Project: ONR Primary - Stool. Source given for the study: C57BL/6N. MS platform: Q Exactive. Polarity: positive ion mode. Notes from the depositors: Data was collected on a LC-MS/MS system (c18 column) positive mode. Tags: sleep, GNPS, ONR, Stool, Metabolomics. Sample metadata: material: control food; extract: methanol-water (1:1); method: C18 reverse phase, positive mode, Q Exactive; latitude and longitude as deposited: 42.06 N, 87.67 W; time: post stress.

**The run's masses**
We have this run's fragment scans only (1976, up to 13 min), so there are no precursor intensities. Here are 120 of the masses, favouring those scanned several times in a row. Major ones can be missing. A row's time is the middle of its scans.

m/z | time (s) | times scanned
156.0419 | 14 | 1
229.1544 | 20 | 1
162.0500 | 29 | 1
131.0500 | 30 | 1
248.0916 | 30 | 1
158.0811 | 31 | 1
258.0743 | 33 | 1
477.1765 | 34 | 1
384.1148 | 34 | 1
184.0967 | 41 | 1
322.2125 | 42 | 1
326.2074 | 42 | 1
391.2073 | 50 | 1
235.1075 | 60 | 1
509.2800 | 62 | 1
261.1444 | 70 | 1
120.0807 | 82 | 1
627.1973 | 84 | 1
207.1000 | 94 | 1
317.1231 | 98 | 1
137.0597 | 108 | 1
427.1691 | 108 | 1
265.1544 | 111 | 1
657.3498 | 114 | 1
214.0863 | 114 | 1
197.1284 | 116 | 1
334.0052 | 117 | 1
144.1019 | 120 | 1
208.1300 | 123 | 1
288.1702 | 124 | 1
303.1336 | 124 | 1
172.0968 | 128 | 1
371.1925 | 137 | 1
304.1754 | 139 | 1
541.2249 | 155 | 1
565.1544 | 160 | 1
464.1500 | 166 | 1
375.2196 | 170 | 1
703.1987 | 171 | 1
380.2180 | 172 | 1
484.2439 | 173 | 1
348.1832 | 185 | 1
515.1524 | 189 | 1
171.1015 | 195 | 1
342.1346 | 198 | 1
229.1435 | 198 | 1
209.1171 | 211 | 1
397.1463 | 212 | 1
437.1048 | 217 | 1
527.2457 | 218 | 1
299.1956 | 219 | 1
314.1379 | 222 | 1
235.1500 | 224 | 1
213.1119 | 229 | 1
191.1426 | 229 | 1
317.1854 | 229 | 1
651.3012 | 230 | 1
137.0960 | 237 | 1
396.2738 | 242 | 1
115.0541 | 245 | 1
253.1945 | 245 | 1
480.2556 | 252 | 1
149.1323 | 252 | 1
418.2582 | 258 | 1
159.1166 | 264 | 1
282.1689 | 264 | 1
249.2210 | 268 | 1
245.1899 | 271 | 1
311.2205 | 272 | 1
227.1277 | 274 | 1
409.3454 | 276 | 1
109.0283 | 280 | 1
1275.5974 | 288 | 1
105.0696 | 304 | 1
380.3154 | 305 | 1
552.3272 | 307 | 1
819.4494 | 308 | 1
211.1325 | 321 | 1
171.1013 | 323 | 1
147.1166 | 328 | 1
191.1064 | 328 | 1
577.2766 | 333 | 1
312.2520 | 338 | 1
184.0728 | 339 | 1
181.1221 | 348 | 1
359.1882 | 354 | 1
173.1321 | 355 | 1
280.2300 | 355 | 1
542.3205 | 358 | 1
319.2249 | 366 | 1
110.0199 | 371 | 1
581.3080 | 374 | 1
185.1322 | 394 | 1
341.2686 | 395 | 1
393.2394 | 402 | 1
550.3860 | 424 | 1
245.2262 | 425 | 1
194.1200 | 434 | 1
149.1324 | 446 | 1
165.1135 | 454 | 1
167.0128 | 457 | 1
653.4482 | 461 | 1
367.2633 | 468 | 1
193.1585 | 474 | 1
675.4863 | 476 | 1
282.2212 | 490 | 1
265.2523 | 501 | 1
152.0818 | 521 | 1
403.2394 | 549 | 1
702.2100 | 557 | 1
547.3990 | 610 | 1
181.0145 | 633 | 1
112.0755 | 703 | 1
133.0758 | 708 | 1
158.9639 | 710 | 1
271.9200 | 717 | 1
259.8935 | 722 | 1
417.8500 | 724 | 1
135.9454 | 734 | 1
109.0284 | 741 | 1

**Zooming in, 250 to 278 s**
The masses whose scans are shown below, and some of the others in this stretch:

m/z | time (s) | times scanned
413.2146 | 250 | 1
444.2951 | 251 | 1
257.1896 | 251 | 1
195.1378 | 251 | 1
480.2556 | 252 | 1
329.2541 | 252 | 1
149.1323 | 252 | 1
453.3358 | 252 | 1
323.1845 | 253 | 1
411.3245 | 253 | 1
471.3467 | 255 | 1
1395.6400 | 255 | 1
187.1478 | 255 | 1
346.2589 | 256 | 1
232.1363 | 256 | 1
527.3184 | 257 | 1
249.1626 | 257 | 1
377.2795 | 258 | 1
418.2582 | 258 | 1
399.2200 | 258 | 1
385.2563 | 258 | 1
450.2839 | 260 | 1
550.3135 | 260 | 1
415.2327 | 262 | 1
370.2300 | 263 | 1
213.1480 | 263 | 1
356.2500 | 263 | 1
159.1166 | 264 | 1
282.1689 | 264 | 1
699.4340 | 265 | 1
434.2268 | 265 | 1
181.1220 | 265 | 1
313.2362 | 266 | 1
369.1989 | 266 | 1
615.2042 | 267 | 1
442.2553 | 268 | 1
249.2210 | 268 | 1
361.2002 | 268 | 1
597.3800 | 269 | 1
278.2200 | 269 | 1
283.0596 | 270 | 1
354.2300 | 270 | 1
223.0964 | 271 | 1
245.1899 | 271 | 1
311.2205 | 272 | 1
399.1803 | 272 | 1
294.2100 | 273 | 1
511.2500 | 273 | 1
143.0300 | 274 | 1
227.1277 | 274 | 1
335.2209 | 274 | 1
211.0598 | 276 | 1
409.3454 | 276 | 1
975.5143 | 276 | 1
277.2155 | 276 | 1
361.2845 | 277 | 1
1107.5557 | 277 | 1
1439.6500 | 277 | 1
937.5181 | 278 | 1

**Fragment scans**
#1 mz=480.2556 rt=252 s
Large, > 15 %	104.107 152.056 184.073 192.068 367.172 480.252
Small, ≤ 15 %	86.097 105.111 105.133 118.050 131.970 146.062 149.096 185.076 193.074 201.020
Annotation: By mass alone: 118.050 C4H8NO3+, 104.107 C5H14NO+, 86.097 C5H12N+. Often a marker: 104.107 (choline); isomers are possible. No confident formula. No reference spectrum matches.

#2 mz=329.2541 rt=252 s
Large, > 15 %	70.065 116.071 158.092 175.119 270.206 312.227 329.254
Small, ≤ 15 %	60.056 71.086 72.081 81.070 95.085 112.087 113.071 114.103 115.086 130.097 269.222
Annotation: Neutral formula C16H32N4O3 ([M+H]+); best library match C10:0 N-Acyl Arginine, SMILES CCCCCCCCCC(=O)NC(CCCN=C(N)N)C(=O)O. Stereochemistry is not determined.

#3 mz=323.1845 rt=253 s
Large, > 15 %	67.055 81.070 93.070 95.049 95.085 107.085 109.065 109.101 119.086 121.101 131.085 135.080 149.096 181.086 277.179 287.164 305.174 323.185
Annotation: Level 4: C18H27O5+.

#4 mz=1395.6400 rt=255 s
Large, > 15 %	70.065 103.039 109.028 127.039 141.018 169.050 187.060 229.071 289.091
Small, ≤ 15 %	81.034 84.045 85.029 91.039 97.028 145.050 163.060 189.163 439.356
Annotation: By mass alone: 169.050 C8H9O4+, 127.039 C6H7O3+, 109.028 C6H5O2+, 103.039 C4H7O3+, 70.065 C4H8N+. Often a marker: 70.065 (proline immonium); isomers are possible. No confident formula. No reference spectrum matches.

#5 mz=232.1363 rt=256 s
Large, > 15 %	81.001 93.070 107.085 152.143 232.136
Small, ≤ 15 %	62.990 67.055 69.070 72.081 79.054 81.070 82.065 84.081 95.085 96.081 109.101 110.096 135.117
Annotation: Composition C11H22NO2S+; not identified further.

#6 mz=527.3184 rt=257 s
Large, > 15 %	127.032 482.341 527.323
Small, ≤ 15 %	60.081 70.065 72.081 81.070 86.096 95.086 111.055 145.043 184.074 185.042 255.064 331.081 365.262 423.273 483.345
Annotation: By mass alone: 111.055 C5H7N2O+, 95.086 C7H11+, 81.070 C6H9+, 70.065 C4H8N+, 60.081 C3H10N+. No confident formula. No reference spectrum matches.

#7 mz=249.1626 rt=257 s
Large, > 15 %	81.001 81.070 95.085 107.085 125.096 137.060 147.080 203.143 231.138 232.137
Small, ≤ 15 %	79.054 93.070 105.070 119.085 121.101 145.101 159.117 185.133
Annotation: Precursor loses NH3 to 232.137. Likely formula C11H21NO2S ([M+NH4]+, ion C11H25N2O2S+). Class: Sulfonyls. This scan alone may not settle the call.
Candidates for C11H21NO2S [M+NH4]+, with the chance of each:
Rorifone, CS(=O)(=O)CCCCCCCCCC#N, p=40%
none of these, p=60%

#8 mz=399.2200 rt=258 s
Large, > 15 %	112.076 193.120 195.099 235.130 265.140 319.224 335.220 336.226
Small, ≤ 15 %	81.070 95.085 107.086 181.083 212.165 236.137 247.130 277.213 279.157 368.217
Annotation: By mass alone: 112.076 C6H10NO+, 81.070 C6H9+. No confident formula. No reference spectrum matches.

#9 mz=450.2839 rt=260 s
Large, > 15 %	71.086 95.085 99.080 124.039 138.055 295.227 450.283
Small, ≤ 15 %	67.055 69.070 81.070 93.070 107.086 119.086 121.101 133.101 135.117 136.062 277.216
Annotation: Tentative composition C25H40NO6+.

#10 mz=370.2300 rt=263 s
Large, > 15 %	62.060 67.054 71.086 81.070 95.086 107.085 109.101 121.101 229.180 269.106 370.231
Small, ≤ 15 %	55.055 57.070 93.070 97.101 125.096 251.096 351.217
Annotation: By mass alone: 107.085 C8H11+, 95.086 C7H11+, 81.070 C6H9+, 67.054 C5H7+, 62.060 C2H8NO+. No confident formula. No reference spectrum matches.

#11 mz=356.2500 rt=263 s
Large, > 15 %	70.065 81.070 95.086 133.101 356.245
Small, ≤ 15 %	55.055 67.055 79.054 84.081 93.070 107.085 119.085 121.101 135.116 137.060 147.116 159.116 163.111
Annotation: By mass alone: 133.101 C10H13+, 95.086 C7H11+, 93.070 C7H9+, 81.070 C6H9+, 70.065 C4H8N+. Often a marker: 70.065 (proline immonium); isomers are possible. No confident formula. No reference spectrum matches.

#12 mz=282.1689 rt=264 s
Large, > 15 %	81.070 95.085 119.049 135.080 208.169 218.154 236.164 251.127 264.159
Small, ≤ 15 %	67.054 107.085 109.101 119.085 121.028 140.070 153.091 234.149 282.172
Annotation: Precursor loses H2O to 264.159, CH2O2 to 236.164, CH2O2 + H2O to 218.154, C2H2O3 to 208.169. [M+H]+ of C15H23NO4, probably Cycloheximide, CC1CC(C)C(=O)C(C(O)CC2CC(=O)NC(=O)C2)C1.
Candidates for C15H23NO4 [M+H]+, with the chance of each:
Cycloheximide, CC1CC(C)C(=O)C(C(O)CC2CC(=O)NC(=O)C2)C1, p=74%
Myxofacycline C, CC(C)CCCCC(=O)c1cc(CCCC(=O)O)no1, p=7%
none of these, p=19%

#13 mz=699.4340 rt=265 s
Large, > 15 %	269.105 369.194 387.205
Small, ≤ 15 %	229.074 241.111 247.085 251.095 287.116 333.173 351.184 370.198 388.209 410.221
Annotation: Candidate ion formulas, none certain: C36H64N2O9P+, score 0.13. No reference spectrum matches.

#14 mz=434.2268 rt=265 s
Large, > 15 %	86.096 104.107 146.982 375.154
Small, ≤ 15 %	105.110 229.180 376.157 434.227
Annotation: C18H38NO7P, seen as [M+Na]+: LPC 10:0. Branching and the place of the chain on the backbone are not determined.

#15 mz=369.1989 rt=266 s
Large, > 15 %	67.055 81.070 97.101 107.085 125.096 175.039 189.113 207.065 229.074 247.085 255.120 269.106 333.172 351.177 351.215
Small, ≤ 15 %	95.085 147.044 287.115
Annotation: By mass alone: 125.096 C8H13O+, 107.085 C8H11+, 97.101 C7H13+, 81.070 C6H9+, 67.055 C5H7+. No confident formula. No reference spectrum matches.

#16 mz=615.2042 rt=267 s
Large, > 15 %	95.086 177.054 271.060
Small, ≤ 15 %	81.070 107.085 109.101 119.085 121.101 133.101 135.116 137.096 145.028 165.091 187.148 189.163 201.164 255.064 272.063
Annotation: By mass alone: 137.096 C9H13O+, 135.116 C10H15+, 109.101 C8H13+, 107.085 C8H11+, 95.086 C7H11+. Candidate ion formulas, none certain: C24H40O16P+, score 0.52; C29H36NaO13+, score 0.19; C31H35O13+, score 0.19. Top candidate: [M+H]+ of C24H39O16P. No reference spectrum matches.

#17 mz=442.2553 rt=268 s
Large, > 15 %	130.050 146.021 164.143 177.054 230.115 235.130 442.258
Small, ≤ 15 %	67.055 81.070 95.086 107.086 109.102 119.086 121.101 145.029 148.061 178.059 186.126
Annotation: By mass alone: 164.143 C11H18N+, 130.050 C5H8NO3+, 121.101 C9H13+, 109.102 C8H13+, 95.086 C7H11+. No confident formula. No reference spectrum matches.

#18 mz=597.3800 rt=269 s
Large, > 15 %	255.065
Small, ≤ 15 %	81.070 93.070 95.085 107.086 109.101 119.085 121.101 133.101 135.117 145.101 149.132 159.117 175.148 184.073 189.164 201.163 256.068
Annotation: By mass alone: 159.117 C12H15+, 121.101 C9H13+, 109.101 C8H13+, 107.086 C8H11+, 95.085 C7H11+. Candidate ion formulas, none certain: C36H53O7+, score 0.14. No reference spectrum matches.

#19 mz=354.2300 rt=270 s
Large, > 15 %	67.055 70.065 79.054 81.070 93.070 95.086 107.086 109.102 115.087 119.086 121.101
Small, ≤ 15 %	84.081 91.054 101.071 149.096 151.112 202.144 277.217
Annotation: By mass alone: 109.102 C8H13+, 95.086 C7H11+, 93.070 C7H9+, 81.070 C6H9+, 70.065 C4H8N+. Often a marker: 70.065 (proline immonium); isomers are possible. Candidate ion formulas, none certain: C16H36NO5S+, score 0.09. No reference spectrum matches.

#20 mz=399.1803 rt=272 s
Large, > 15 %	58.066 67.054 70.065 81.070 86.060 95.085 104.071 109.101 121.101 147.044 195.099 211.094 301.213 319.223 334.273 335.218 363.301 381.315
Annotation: Precursor loses SO3 to 319.223. By mass alone: 109.101 C8H13+, 104.071 C4H10NO2+, 95.085 C7H11+, 86.060 C4H8NO+, 70.065 C4H8N+. Often a marker: 70.065 (proline immonium); isomers are possible. No confident formula. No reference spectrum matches.

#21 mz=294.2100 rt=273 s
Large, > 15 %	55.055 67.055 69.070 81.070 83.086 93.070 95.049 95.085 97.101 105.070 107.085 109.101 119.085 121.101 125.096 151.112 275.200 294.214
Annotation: By mass alone: 93.070 C7H9+, 81.070 C6H9+, 69.070 C5H9+, 67.055 C5H7+, 55.055 C4H7+. No confident formula. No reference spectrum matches.

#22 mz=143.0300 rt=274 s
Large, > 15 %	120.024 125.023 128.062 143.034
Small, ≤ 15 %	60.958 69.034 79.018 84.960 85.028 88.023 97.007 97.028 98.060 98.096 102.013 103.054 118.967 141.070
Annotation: No confident formula. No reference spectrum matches.

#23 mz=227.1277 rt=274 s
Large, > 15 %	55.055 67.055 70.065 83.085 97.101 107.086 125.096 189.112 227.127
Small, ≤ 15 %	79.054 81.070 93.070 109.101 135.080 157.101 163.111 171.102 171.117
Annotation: Precursor loses CH2O2 + H2O to 163.111, C6H10O4 to 81.070. By mass alone: 125.096 C8H13O+, 107.086 C8H11+, 97.101 C7H13+, 70.065 C4H8N+, 67.055 C5H7+. Often a marker: 70.065 (proline immonium); isomers are possible. No confident formula. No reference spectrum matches.

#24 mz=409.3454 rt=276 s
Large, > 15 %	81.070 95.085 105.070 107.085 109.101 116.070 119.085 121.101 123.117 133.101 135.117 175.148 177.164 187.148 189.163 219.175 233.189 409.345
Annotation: By mass alone: 135.117 C10H15+, 123.117 C9H15+, 121.101 C9H13+, 116.070 C5H10NO2+, 95.085 C7H11+. No confident formula. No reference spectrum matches.

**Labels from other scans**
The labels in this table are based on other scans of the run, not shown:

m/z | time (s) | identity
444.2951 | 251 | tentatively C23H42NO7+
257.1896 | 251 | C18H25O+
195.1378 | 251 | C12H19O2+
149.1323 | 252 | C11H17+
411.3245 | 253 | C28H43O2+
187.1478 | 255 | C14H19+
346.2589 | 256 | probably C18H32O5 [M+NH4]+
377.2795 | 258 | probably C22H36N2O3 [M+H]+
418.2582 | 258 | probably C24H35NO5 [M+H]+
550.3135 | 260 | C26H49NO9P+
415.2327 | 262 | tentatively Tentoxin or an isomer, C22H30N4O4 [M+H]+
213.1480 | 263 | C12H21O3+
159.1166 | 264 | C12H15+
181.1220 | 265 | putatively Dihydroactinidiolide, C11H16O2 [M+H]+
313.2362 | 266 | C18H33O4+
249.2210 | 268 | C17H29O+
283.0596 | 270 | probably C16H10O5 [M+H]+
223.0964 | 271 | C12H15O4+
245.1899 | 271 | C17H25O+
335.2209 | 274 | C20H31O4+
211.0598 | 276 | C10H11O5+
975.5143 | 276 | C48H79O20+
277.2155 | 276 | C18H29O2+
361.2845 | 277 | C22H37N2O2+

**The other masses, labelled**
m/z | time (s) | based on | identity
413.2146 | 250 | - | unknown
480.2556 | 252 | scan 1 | unknown
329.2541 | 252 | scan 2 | putatively C10:0 N-Acyl Arginine, C16H32N4O3 [M+H]+
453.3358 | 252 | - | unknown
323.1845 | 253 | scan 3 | C18H27O5+
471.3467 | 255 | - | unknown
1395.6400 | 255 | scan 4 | unknown
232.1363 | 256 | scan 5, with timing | probably [M+H]+ of the molecule that gives 249.1626 (C11H21NO2S)
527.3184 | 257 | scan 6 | unknown
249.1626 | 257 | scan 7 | probably C11H21NO2S [M+NH4]+
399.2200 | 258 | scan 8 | unknown
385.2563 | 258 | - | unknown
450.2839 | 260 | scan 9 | tentatively C25H40NO6+
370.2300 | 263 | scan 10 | unknown
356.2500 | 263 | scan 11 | unknown
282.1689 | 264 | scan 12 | likely Cycloheximide, C15H23NO4 [M+H]+
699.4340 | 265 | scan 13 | unknown
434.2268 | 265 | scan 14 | putatively LPC 10:0, C18H38NO7P [M+Na]+, often an added standard
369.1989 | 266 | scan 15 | unknown
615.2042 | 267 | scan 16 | unknown
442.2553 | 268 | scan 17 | unknown
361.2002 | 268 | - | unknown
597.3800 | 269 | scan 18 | unknown
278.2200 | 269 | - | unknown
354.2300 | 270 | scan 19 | unknown
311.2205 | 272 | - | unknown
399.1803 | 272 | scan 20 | unknown
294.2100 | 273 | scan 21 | unknown
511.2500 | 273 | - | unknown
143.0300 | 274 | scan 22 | unknown
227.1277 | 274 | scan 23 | unknown
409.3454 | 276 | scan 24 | unknown
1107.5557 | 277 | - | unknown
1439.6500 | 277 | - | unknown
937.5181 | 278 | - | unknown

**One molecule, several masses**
- At 257 s, 2 masses probably come from one molecule, C11H21NO2S: 249.1626 [M+NH4]+ and 232.1363 [M+H]+.